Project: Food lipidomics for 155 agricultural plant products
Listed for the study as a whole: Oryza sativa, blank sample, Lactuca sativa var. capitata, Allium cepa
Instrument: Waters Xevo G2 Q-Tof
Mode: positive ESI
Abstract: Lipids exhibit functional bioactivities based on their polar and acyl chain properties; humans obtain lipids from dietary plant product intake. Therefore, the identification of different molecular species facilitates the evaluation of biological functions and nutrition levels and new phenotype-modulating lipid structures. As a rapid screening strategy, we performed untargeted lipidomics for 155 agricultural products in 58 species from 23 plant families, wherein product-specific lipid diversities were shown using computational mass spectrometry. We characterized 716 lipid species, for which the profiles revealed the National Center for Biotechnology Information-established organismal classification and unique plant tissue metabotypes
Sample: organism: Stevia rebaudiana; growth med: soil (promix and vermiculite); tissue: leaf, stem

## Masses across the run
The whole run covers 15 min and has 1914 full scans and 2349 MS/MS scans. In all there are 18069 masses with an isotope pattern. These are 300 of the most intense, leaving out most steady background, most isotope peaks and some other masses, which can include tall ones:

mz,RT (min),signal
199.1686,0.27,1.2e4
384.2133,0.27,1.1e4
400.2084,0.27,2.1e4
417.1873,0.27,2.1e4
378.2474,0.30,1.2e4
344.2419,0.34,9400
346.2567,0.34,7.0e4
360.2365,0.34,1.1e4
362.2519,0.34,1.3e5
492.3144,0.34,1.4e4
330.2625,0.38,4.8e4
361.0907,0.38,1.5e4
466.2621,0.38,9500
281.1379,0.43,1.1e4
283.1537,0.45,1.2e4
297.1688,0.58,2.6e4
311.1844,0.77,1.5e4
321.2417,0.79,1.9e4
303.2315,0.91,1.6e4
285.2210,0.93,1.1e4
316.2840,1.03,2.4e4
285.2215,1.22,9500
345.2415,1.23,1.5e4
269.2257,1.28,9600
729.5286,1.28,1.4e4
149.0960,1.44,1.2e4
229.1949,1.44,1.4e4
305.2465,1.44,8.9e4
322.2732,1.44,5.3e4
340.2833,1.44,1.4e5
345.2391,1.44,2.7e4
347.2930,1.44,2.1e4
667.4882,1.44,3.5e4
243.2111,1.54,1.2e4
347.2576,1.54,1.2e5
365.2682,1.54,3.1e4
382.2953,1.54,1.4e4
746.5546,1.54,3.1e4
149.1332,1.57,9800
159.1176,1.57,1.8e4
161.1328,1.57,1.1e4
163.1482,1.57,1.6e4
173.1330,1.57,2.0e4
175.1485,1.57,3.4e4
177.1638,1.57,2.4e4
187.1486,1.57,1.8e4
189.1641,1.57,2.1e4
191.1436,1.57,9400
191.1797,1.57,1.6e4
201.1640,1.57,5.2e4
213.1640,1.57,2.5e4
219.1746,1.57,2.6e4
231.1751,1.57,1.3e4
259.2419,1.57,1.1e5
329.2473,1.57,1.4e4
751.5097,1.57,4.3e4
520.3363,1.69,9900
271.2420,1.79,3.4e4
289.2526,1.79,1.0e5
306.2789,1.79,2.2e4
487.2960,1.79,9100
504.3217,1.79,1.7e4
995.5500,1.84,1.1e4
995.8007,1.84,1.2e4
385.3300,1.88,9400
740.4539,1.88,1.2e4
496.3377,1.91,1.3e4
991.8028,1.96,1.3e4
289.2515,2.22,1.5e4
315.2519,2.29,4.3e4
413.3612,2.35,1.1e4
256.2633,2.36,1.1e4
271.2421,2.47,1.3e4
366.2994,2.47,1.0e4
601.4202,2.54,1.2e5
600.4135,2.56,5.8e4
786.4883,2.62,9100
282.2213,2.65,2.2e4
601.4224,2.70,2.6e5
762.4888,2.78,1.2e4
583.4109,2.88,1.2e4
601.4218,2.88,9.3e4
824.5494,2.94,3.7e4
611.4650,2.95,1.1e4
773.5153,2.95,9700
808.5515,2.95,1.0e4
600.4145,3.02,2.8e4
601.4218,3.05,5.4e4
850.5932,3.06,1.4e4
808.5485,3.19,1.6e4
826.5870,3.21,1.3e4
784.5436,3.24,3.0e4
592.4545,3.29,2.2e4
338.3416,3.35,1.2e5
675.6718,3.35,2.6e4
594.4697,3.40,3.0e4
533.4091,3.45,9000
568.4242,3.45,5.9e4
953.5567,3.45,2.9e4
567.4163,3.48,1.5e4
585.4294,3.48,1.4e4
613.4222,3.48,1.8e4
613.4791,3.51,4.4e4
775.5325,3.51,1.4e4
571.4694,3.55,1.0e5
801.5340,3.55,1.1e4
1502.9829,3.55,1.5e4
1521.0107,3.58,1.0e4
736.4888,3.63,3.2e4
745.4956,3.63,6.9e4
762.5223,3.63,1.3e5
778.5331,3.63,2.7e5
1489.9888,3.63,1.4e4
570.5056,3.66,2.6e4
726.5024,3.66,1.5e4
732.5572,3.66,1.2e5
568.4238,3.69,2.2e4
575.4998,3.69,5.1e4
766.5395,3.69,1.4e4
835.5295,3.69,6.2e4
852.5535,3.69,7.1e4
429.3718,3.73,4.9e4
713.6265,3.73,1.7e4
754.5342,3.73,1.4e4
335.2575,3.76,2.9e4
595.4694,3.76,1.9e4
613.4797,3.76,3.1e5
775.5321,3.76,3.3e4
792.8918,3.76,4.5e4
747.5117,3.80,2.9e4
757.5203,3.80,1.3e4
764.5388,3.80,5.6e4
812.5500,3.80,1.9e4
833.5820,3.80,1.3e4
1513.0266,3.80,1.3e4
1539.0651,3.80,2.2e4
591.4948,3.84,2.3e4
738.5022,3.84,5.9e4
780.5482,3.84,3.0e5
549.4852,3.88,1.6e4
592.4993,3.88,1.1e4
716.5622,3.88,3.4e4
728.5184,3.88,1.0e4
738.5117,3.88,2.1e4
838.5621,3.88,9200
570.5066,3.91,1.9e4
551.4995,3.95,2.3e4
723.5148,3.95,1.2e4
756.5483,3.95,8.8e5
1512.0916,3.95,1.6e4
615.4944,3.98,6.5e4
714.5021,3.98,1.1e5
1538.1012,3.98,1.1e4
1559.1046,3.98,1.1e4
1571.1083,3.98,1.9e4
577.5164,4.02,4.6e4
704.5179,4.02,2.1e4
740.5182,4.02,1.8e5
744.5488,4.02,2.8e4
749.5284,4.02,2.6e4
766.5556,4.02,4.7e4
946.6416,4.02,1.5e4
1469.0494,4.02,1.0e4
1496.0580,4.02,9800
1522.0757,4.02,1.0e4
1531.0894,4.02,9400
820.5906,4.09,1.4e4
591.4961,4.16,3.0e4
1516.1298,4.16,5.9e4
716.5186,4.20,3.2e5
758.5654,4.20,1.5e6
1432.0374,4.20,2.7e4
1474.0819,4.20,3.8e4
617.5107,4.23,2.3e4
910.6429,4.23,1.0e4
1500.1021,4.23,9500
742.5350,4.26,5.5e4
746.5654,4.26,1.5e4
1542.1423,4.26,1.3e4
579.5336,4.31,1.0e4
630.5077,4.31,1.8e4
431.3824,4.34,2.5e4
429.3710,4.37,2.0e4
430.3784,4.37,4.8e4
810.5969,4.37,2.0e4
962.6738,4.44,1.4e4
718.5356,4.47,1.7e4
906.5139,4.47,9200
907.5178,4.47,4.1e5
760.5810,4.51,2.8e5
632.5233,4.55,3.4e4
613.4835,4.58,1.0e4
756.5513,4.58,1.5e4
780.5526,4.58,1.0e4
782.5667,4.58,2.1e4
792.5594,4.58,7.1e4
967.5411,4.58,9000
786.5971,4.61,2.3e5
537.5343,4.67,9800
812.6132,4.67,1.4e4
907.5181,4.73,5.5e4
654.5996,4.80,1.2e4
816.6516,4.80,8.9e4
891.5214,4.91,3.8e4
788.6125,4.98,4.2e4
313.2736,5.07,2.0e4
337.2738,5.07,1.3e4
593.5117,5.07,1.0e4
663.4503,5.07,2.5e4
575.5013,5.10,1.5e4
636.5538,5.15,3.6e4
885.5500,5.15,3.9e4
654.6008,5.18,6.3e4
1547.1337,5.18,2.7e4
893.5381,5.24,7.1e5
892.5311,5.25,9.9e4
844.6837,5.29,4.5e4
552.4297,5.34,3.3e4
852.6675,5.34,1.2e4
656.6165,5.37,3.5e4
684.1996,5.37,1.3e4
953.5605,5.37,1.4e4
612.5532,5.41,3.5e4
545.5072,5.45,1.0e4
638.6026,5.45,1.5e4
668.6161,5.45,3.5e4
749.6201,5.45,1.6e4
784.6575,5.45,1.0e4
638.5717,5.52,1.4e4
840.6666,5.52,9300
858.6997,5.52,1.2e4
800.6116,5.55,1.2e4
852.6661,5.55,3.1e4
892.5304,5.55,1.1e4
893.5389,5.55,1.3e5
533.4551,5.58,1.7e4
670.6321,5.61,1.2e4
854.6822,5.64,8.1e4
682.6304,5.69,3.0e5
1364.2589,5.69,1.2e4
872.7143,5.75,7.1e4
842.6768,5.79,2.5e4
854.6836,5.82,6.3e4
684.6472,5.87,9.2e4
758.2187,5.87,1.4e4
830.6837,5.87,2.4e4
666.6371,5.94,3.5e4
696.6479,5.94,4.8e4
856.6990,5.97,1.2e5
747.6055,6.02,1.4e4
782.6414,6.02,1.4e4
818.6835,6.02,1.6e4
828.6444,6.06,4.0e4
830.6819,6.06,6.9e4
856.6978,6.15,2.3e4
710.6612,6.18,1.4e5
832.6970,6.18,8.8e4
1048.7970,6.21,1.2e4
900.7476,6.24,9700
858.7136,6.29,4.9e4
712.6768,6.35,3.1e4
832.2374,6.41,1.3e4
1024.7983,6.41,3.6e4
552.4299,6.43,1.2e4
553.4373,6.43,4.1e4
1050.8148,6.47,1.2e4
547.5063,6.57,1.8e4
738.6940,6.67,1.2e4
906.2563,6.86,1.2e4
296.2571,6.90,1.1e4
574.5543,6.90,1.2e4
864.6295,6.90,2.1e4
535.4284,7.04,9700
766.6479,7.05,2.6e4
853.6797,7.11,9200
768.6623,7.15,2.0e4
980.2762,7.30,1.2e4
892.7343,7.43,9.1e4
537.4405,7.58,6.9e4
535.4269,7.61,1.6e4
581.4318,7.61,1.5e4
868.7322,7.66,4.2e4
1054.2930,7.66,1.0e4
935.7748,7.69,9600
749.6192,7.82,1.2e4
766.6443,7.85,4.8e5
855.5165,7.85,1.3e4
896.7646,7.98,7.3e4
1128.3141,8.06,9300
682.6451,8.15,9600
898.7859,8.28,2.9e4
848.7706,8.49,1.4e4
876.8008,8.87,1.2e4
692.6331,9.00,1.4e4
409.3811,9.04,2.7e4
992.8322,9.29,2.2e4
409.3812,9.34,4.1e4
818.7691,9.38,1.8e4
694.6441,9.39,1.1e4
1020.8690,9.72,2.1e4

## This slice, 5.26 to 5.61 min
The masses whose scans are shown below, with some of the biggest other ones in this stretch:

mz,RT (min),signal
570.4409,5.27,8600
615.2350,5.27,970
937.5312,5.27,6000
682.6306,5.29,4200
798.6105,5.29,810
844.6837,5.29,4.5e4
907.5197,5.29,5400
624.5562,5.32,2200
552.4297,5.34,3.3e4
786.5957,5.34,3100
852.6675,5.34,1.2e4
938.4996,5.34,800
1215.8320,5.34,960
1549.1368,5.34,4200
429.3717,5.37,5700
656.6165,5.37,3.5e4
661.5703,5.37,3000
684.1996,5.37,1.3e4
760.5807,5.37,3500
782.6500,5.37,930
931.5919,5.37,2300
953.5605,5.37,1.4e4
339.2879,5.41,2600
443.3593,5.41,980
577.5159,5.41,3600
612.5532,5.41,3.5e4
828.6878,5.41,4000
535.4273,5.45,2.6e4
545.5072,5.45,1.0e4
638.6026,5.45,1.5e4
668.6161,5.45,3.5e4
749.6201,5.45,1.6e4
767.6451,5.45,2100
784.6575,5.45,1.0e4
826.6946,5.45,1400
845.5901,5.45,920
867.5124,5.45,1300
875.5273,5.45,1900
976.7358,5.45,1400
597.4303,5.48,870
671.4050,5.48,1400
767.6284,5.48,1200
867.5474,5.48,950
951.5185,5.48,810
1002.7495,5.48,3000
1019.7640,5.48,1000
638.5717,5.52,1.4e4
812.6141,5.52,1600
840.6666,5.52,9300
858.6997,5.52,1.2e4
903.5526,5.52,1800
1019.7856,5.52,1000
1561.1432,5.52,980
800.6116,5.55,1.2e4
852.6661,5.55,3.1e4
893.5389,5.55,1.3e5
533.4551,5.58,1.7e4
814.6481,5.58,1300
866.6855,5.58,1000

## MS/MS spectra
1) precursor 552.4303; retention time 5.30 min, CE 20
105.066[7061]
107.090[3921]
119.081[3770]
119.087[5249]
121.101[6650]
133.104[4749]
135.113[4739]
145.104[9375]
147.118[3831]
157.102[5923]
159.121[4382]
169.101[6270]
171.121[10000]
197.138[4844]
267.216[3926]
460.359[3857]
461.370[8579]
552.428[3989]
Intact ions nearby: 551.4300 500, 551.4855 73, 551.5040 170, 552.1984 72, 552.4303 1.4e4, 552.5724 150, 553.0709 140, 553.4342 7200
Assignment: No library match. No confident formula. Losses from the precursor: C3H9NO2 to 461.370. By mass alone: 157.102 C12H13+.

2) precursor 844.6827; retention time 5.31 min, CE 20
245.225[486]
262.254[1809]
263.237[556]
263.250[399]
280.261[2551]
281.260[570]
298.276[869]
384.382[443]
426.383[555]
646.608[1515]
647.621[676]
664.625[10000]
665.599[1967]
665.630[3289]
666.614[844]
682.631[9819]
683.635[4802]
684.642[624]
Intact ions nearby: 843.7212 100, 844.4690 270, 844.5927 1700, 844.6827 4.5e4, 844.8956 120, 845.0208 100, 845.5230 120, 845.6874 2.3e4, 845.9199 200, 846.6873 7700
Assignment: Ion C48H94NO10+, likely [M+H]+ of C48H93NO10; structure open. Class: Sphingolipids.
Fragment ions: 682.631 C42H84NO5+; 666.614 C45H80NO2+; 664.625 C42H82NO4+; 646.608 C42H80NO3+; 384.382 C24H50NO2+; 298.276 C18H36NO2+; 280.261 C18H34NO+; 263.237 C18H31O+; 262.254 C18H32N+; 245.225 C18H29+

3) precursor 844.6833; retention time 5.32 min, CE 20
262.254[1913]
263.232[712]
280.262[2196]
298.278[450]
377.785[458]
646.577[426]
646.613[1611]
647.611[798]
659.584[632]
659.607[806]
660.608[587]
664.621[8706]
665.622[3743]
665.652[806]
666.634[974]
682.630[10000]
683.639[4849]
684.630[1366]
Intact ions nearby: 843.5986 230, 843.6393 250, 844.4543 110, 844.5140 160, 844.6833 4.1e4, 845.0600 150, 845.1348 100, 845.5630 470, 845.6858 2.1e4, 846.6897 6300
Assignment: Ion C48H94NO10+, likely [M+H]+ of C48H93NO10; structure open. Class: Sphingolipids.
Fragment ions: 684.630 C45H82NO3+; 683.639 C46H83O3+; 682.630 C42H84NO5+; 666.634 C42H84NO4+; 665.652 C43H85O4+; 664.621 C42H82NO4+; 660.608 C39H82NO6+; 659.584 C39H79O7+; 647.611 C46H79O+; 646.613 C42H80NO3+; 280.262 C18H34NO+; 262.254 C18H32N+

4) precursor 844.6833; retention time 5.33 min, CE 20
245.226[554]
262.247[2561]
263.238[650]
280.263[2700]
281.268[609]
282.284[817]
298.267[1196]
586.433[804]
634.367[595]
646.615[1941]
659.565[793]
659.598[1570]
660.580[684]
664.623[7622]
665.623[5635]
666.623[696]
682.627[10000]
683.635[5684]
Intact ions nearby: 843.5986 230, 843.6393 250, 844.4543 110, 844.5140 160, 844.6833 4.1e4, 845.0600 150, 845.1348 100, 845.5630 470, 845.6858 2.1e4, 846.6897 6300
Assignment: Ion C48H94NO10+, likely [M+H]+ of C48H93NO10; structure open. Class: Sphingolipids.
Fragment ions: 683.635 C46H83O3+; 665.623 C46H81O2+; 664.623 C42H82NO4+; 660.580 C38H78NO7+; 646.615 C42H80NO3+; 586.433 C32H60NO8+; 280.263 C18H34NO+; 263.238 C18H31O+; 245.226 C18H29+

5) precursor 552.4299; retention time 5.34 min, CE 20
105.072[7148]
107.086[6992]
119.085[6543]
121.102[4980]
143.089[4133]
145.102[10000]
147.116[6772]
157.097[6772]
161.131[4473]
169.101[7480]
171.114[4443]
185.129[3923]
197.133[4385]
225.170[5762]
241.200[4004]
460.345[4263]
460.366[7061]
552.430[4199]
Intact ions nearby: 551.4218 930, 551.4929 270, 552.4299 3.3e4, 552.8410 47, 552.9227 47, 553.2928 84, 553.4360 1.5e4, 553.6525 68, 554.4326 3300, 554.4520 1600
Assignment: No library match. No confident formula.

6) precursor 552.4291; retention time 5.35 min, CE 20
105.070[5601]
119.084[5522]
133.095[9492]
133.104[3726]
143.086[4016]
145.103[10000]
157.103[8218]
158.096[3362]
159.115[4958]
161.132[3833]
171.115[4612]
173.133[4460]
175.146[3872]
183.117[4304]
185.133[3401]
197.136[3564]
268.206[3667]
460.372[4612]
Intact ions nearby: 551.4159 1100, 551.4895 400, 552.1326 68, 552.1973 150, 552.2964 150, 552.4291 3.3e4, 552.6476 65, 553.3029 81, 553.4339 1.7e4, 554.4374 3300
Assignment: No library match. No confident formula. By mass alone: 105.070 C8H9+.

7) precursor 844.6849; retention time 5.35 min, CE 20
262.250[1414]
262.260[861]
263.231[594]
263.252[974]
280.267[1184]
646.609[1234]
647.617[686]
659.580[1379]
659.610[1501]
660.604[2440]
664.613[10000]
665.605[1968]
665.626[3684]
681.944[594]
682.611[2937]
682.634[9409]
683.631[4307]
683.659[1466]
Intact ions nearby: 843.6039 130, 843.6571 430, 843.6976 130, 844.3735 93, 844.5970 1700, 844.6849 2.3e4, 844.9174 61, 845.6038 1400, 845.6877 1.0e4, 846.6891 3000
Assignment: Ion C48H94NO10+, likely [M+H]+ of C48H93NO10; structure open. Class: Sphingolipids.
Fragment ions: 683.659 C43H87O5+; 683.631 C46H83O3+; 682.634 C42H84NO5+; 682.611 C45H80NO3+; 665.626 C46H81O2+; 665.605 C42H81O5+; 659.580 C39H79O7+; 647.617 C46H79O+; 646.609 C42H80NO3+

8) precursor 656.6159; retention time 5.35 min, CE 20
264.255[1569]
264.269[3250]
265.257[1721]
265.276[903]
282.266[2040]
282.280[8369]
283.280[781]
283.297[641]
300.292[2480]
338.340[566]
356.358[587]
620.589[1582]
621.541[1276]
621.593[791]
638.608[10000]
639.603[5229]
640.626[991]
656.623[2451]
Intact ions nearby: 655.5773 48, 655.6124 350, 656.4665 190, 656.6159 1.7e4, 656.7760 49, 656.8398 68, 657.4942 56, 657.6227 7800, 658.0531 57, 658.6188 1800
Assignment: Ion C40H82NO5+, likely [M+H]+ of C40H81NO5; structure open. Class: Sphingolipids.
Fragment ions: 656.623 precursor; 638.608 C40H80NO4+ (loss of H2O); 338.340 C22H44NO+; 300.292 C18H38NO2+; 283.297 C19H39O+; 282.280 C18H36NO+; 264.269 C18H34N+

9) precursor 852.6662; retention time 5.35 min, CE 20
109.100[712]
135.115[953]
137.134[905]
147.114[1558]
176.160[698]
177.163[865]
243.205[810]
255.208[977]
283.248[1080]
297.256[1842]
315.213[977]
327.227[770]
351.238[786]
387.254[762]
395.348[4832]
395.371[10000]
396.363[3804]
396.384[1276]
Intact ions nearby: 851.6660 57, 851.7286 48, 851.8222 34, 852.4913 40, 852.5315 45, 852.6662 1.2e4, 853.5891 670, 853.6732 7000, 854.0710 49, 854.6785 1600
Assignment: Best ion formula, uncertain: C53H90NO7+. Class: Steroids and steroid derivatives.
Fragment ions: 396.384 C25H50NO2+; 396.363 C28H46N+; 395.371 C29H47+; 395.348 C25H47O3+; 387.254 C24H35O4+; 351.238 C17H35O7+; 315.213 C24H27+; 297.256 C22H33+; 255.208 C19H27+; 177.163 C13H21+; 137.134 C10H17+; 109.100 C8H13+

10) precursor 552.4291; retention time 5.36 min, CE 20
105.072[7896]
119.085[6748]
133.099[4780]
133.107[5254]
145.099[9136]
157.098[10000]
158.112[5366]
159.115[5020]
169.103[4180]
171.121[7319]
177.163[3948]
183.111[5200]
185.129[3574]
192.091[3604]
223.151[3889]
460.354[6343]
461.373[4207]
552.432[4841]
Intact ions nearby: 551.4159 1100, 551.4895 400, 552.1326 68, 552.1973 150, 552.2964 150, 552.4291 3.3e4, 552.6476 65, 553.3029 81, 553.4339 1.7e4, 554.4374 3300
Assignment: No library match. No confident formula.

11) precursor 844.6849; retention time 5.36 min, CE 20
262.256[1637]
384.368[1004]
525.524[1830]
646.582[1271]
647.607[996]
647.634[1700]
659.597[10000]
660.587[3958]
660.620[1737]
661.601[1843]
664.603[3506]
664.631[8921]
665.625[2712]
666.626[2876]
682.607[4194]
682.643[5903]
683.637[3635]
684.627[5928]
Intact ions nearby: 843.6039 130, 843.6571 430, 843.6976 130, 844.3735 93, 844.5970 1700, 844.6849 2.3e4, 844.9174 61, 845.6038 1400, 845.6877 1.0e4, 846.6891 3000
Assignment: Best ion formula, uncertain: C48H94NO10+.
Fragment ions: 684.627 C45H82NO3+; 683.637 C46H83O3+; 682.643 C46H84NO2+; 682.607 C45H80NO3+; 666.626 C45H80NO2+; 665.625 C46H81O2+; 664.631 C42H82NO4+; 664.603 C45H78NO2+; 647.634 C43H83O3+; 647.607 C46H79O+; 525.524 C34H69O3+; 262.256 C18H32N+

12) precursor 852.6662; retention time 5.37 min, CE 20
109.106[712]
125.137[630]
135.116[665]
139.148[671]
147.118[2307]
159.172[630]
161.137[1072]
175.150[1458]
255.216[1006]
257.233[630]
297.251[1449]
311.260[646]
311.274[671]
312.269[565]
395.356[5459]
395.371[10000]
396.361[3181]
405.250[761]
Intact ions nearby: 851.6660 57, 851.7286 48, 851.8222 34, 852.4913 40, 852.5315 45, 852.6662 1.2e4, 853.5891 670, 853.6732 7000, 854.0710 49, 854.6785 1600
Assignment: Best ion formula, uncertain: C53H90NO7+. Class: Steroids and steroid derivatives.
Fragment ions: 396.361 C28H46N+; 395.371 C29H47+; 312.269 C22H34N+; 311.274 C23H35+; 311.260 C19H35O3+; 147.118 C11H15+; 139.148 C10H19+; 135.116 C10H15+

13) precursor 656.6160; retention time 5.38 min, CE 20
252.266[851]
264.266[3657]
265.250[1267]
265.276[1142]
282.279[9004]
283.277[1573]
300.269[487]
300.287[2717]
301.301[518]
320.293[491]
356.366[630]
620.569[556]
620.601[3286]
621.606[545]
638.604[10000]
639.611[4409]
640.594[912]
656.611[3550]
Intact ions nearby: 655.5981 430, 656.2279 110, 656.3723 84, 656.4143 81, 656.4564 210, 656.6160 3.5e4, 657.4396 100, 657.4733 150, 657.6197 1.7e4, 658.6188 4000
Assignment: Ion C40H82NO5+, likely [M+H]+ of C40H81NO5; structure open. Class: Sphingolipids.
Fragment ions: 656.611 precursor; 640.594 C39H78NO5+ (loss of CH4); 638.604 C40H80NO4+ (loss of H2O); 620.601 C40H78NO3+ (loss of 2 H2O); 320.293 C21H38NO+; 300.287 C18H38NO2+; 300.269 C21H34N+; 282.279 C18H36NO+; 265.250 C18H33O+; 264.266 C18H34N+; 252.266 C17H34N+

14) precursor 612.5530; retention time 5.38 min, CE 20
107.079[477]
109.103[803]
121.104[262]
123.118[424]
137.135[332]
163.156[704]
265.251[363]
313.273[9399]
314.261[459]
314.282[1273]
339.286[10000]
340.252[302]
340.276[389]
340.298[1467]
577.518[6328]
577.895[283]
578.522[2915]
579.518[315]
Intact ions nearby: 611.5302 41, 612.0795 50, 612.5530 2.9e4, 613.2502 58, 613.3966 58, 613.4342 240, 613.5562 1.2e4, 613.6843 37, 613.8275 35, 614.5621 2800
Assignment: [M+NH4]+ of DG 16:0_18:1, C37H70O5 (rule-based lipid annotation).
Fragment ions: 577.518 C37H69O4+ (loss of H2O + NH3); 339.286 C21H39O3+; 314.282 C22H36N+; 313.273 C19H37O3+; 123.118 C9H15+

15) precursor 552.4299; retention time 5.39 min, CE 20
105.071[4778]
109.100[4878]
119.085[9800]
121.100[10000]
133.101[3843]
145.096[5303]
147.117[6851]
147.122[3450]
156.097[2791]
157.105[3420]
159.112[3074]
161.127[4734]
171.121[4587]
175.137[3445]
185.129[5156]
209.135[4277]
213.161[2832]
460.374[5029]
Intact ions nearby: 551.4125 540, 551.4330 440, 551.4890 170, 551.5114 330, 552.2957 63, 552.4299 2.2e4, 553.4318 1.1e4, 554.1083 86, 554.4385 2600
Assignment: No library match. No confident formula. By mass alone: 145.096 C6H13N2O2+.

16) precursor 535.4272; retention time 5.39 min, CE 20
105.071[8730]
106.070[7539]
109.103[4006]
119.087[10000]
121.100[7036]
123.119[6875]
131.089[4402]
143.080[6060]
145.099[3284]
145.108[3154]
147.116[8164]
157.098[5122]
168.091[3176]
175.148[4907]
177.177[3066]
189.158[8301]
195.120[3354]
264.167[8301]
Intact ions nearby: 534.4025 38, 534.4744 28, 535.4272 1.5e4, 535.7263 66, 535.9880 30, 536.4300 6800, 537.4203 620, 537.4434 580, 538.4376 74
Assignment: Best ion formula, uncertain: C40H55+. This scan alone may not settle the call. Some main peaks are unassigned, so the spectrum may be mixed.

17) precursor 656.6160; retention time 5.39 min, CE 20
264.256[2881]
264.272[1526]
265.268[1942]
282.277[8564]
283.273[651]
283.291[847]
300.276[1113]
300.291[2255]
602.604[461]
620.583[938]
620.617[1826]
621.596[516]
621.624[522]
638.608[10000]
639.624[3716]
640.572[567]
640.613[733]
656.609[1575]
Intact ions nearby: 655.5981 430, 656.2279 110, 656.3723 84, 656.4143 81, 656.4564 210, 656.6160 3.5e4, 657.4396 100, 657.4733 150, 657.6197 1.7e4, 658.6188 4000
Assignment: A weak lead: Cer 40:0;O4, C40H81NO5, [M+H]+.
Fragment ions: 638.608 C40H80NO4+ (loss of H2O); 300.291 C18H38NO2+; 282.277 C18H36NO+

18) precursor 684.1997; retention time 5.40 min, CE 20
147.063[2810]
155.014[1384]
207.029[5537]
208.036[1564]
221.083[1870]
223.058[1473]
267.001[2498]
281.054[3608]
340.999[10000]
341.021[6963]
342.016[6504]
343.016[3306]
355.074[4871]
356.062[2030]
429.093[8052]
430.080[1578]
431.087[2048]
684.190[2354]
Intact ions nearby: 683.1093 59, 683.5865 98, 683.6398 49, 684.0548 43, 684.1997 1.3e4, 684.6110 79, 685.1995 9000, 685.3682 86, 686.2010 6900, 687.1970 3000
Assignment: Reads as siloxane background ion. This scan alone may not settle the call.

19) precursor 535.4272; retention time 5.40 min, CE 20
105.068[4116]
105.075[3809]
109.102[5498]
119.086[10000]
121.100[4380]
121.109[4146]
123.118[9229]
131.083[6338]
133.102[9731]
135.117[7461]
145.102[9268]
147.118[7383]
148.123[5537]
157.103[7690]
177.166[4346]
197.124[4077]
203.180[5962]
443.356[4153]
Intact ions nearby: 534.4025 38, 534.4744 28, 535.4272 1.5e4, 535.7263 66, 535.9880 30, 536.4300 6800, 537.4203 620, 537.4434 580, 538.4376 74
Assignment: Best ion formula, uncertain: C40H55+. This scan alone may not settle the call.

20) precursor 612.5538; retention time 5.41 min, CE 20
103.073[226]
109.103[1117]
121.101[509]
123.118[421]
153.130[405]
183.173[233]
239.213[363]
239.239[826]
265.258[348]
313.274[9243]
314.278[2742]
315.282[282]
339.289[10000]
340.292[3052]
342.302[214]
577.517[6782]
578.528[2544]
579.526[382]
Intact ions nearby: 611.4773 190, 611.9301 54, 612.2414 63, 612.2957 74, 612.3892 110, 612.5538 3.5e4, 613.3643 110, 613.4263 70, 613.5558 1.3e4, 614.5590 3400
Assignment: Fragments are those of a diacylglycerol. Mass fits DG 16:0_18:1, C37H70O5, as [M+NH4]+. Chain lengths come from the fragments; sn-positions and double-bond positions are open.
Fragment ions: 577.517 C37H69O4+ (loss of H2O + NH3); 339.289 C21H39O3+; 313.274 C19H37O3+; 239.239 C16H31O+; 123.118 C9H15+

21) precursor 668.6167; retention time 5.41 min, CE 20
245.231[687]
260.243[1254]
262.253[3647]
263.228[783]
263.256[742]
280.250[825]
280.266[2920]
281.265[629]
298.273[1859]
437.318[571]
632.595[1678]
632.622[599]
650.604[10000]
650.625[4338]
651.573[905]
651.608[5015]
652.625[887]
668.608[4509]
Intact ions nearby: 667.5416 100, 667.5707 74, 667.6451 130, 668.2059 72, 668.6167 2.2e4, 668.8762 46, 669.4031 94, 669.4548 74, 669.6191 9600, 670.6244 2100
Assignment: Best ion formula, uncertain: C41H82NO5+. Class: Sphingolipids.
Fragment ions: 650.604 C41H80NO4+ (loss of H2O); 632.595 C41H78NO3+ (loss of 2 H2O); 298.273 C18H36NO2+; 280.266 C18H34NO+; 262.253 C18H32N+

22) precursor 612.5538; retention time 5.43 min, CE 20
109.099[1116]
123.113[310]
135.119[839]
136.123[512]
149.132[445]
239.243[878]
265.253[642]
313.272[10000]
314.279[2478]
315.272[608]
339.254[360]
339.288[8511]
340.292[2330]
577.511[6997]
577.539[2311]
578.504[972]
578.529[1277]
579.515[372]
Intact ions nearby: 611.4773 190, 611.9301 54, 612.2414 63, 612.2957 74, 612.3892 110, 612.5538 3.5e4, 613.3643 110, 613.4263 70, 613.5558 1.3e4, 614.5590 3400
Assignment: Ion formula C37H74NO5+; adduct and structure open. Class: Glycerolipids.
Fragment ions: 339.288 C21H39O3+; 315.272 C22H35O+; 313.272 C19H37O3+; 265.253 C18H33O+; 149.132 C11H17+

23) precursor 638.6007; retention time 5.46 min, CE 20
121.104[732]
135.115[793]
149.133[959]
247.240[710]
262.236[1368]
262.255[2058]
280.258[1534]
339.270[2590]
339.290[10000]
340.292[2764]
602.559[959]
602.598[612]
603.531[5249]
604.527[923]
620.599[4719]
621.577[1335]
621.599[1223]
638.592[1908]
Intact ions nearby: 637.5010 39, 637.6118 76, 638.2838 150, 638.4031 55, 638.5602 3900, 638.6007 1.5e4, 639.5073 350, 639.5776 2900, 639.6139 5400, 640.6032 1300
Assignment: Ion formula C40H80NO4+; adduct and structure open. Class: Glycerolipids.
Fragment ions: 621.577 C40H77O4+ (loss of NH3); 620.599 C40H78NO3+ (loss of H2O); 339.290 C21H39O3+; 262.255 C18H32N+; 262.236 C14H32NO3+; 247.240 C18H31+; 149.133 C11H17+; 135.115 C10H15+

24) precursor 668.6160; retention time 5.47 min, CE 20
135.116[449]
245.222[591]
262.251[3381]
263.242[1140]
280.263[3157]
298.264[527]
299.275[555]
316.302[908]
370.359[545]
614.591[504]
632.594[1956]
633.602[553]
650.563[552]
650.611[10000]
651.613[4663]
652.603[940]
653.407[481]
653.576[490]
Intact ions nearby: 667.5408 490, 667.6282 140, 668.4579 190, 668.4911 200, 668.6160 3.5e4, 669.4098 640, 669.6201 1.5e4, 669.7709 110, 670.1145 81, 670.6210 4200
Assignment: Ion C41H82NO5+, likely [M+H]+ of C41H81NO5; structure open. Class: Sphingolipids.
Fragment ions: 650.611 C41H80NO4+ (loss of H2O); 632.594 C41H78NO3+ (loss of 2 H2O); 614.591 C41H76NO2+ (loss of 3 H2O); 316.302 C22H38N+; 299.275 C22H35+; 280.263 C18H34NO+; 262.251 C18H32N+; 135.116 C10H15+

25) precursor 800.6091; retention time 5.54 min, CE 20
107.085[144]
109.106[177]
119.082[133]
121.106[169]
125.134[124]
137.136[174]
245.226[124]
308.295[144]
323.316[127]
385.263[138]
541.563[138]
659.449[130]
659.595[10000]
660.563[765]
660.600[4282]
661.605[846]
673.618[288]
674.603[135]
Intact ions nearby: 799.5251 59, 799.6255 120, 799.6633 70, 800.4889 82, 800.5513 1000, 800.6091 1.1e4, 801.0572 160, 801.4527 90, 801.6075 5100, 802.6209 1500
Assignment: [M+H]+ of PE 40:2, C45H86NO8P.
Fragment ions: 659.595 C43H79O4+

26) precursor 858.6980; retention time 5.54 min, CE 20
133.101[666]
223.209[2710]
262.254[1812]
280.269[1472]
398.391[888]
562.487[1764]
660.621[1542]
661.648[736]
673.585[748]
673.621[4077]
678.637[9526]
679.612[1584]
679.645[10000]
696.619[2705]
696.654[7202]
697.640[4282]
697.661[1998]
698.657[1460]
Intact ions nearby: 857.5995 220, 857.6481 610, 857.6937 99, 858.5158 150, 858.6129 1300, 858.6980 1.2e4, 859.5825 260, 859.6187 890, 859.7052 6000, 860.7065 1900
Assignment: Ion C49H96NO10+, likely [M+H]+ of C49H95NO10; structure open. Class: Sphingolipids.
Fragment ions: 697.640 C43H85O6+; 696.654 C43H86NO5+; 696.619 C42H82NO6+; 678.637 C43H84NO4+; 661.648 C44H85O3+; 262.254 C18H32N+; 133.101 C10H13+

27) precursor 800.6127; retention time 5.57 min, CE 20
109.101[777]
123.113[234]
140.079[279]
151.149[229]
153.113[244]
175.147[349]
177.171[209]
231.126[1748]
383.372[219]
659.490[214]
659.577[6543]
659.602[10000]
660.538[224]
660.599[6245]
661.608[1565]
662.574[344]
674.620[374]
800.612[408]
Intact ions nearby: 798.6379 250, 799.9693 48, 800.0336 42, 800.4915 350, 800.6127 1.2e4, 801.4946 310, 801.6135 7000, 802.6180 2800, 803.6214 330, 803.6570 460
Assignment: Level 3: PE 40:2 | C45H86NO8P | [M+H]+.
Fragment ions: 800.612 precursor; 659.602 C43H79O4+; 109.101 C8H13+

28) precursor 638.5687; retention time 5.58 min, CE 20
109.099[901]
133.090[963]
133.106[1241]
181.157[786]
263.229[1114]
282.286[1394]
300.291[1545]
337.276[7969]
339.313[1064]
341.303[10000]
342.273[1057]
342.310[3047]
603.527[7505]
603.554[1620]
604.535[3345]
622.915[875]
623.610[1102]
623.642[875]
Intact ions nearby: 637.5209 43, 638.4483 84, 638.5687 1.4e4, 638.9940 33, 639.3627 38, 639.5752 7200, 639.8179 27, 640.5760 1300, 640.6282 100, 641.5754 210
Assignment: Ion formula C39H76NO5+; adduct and structure open. Class: Glycerolipids.
Fragment ions: 604.535 C38H70NO4+; 341.303 C21H41O3+; 337.276 C21H37O3+; 300.291 C18H38NO2+; 181.157 C12H21O+

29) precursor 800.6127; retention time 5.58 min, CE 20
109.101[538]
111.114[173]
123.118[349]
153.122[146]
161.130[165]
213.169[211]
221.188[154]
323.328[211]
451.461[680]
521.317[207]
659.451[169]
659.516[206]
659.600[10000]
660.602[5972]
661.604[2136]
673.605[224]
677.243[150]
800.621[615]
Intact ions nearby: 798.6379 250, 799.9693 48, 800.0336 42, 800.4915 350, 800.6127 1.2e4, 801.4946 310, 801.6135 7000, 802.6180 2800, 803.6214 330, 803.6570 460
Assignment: Lipid: PE 40:2 (C45H86NO8P, [M+H]+).
Fragment ions: 800.621 precursor; 660.602 C39H83NO4P+; 659.600 C43H79O4+; 109.101 C8H13+

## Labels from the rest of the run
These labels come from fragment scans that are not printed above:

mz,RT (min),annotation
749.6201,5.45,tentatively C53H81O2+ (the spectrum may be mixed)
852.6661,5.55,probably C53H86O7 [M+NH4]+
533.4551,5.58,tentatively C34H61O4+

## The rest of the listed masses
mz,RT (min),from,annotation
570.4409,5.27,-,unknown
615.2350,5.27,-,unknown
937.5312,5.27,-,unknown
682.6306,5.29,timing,probably an in-source fragment of the molecule that gives 844.6837 (C48H93NO10)
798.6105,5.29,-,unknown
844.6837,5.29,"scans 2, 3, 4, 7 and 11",probably C48H93NO10 [M+H]+
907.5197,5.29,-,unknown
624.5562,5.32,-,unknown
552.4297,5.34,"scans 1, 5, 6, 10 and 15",unknown
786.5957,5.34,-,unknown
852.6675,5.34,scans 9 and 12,tentatively C53H90NO7+
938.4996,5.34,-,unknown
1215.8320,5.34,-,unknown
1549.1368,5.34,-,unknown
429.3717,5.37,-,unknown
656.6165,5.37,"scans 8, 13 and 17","tentatively Cer 40:0;O4, C40H81NO5 [M+H]+"
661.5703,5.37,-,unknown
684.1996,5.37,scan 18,probably a siloxane background ion
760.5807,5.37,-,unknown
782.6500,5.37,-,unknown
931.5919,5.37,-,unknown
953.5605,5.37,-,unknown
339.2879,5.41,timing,probably an in-source fragment of the molecule that gives 612.5532 (DG 16:0_18:1)
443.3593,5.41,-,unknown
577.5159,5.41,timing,probably [M+H-H2O]+ of the molecule that gives 612.5532 (DG 16:0_18:1)
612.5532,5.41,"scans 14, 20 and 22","DG 16:0_18:1, C37H70O5 [M+NH4]+"
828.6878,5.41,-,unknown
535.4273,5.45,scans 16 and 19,tentatively C40H55+ (the spectrum may be mixed)
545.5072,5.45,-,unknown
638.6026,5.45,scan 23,C40H80NO4+
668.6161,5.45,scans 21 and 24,probably C41H81NO5 [M+H]+
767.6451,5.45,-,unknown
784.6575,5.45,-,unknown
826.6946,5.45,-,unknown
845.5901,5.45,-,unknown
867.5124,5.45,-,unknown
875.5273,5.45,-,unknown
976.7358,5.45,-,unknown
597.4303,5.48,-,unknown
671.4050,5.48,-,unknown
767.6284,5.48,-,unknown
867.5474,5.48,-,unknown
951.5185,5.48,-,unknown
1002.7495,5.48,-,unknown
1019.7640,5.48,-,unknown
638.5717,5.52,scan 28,C39H76NO5+
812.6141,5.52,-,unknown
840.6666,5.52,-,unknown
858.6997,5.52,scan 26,probably C49H95NO10 [M+H]+
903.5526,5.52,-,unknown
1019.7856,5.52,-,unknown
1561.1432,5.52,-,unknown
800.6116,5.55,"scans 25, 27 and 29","PE 40:2, C45H86NO8P [M+H]+"
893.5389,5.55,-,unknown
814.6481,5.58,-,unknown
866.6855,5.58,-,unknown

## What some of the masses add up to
- At 5.29 min, 2 masses probably come from one molecule, C48H93NO10: 844.6837 [M+H]+ and 682.6306 fragment.
- At 5.41 min, 3 masses probably come from one molecule, DG 16:0_18:1 (C37H70O5): 612.5532 [M+NH4]+, 577.5159 [M+H-H2O]+ and 339.2879 fragment.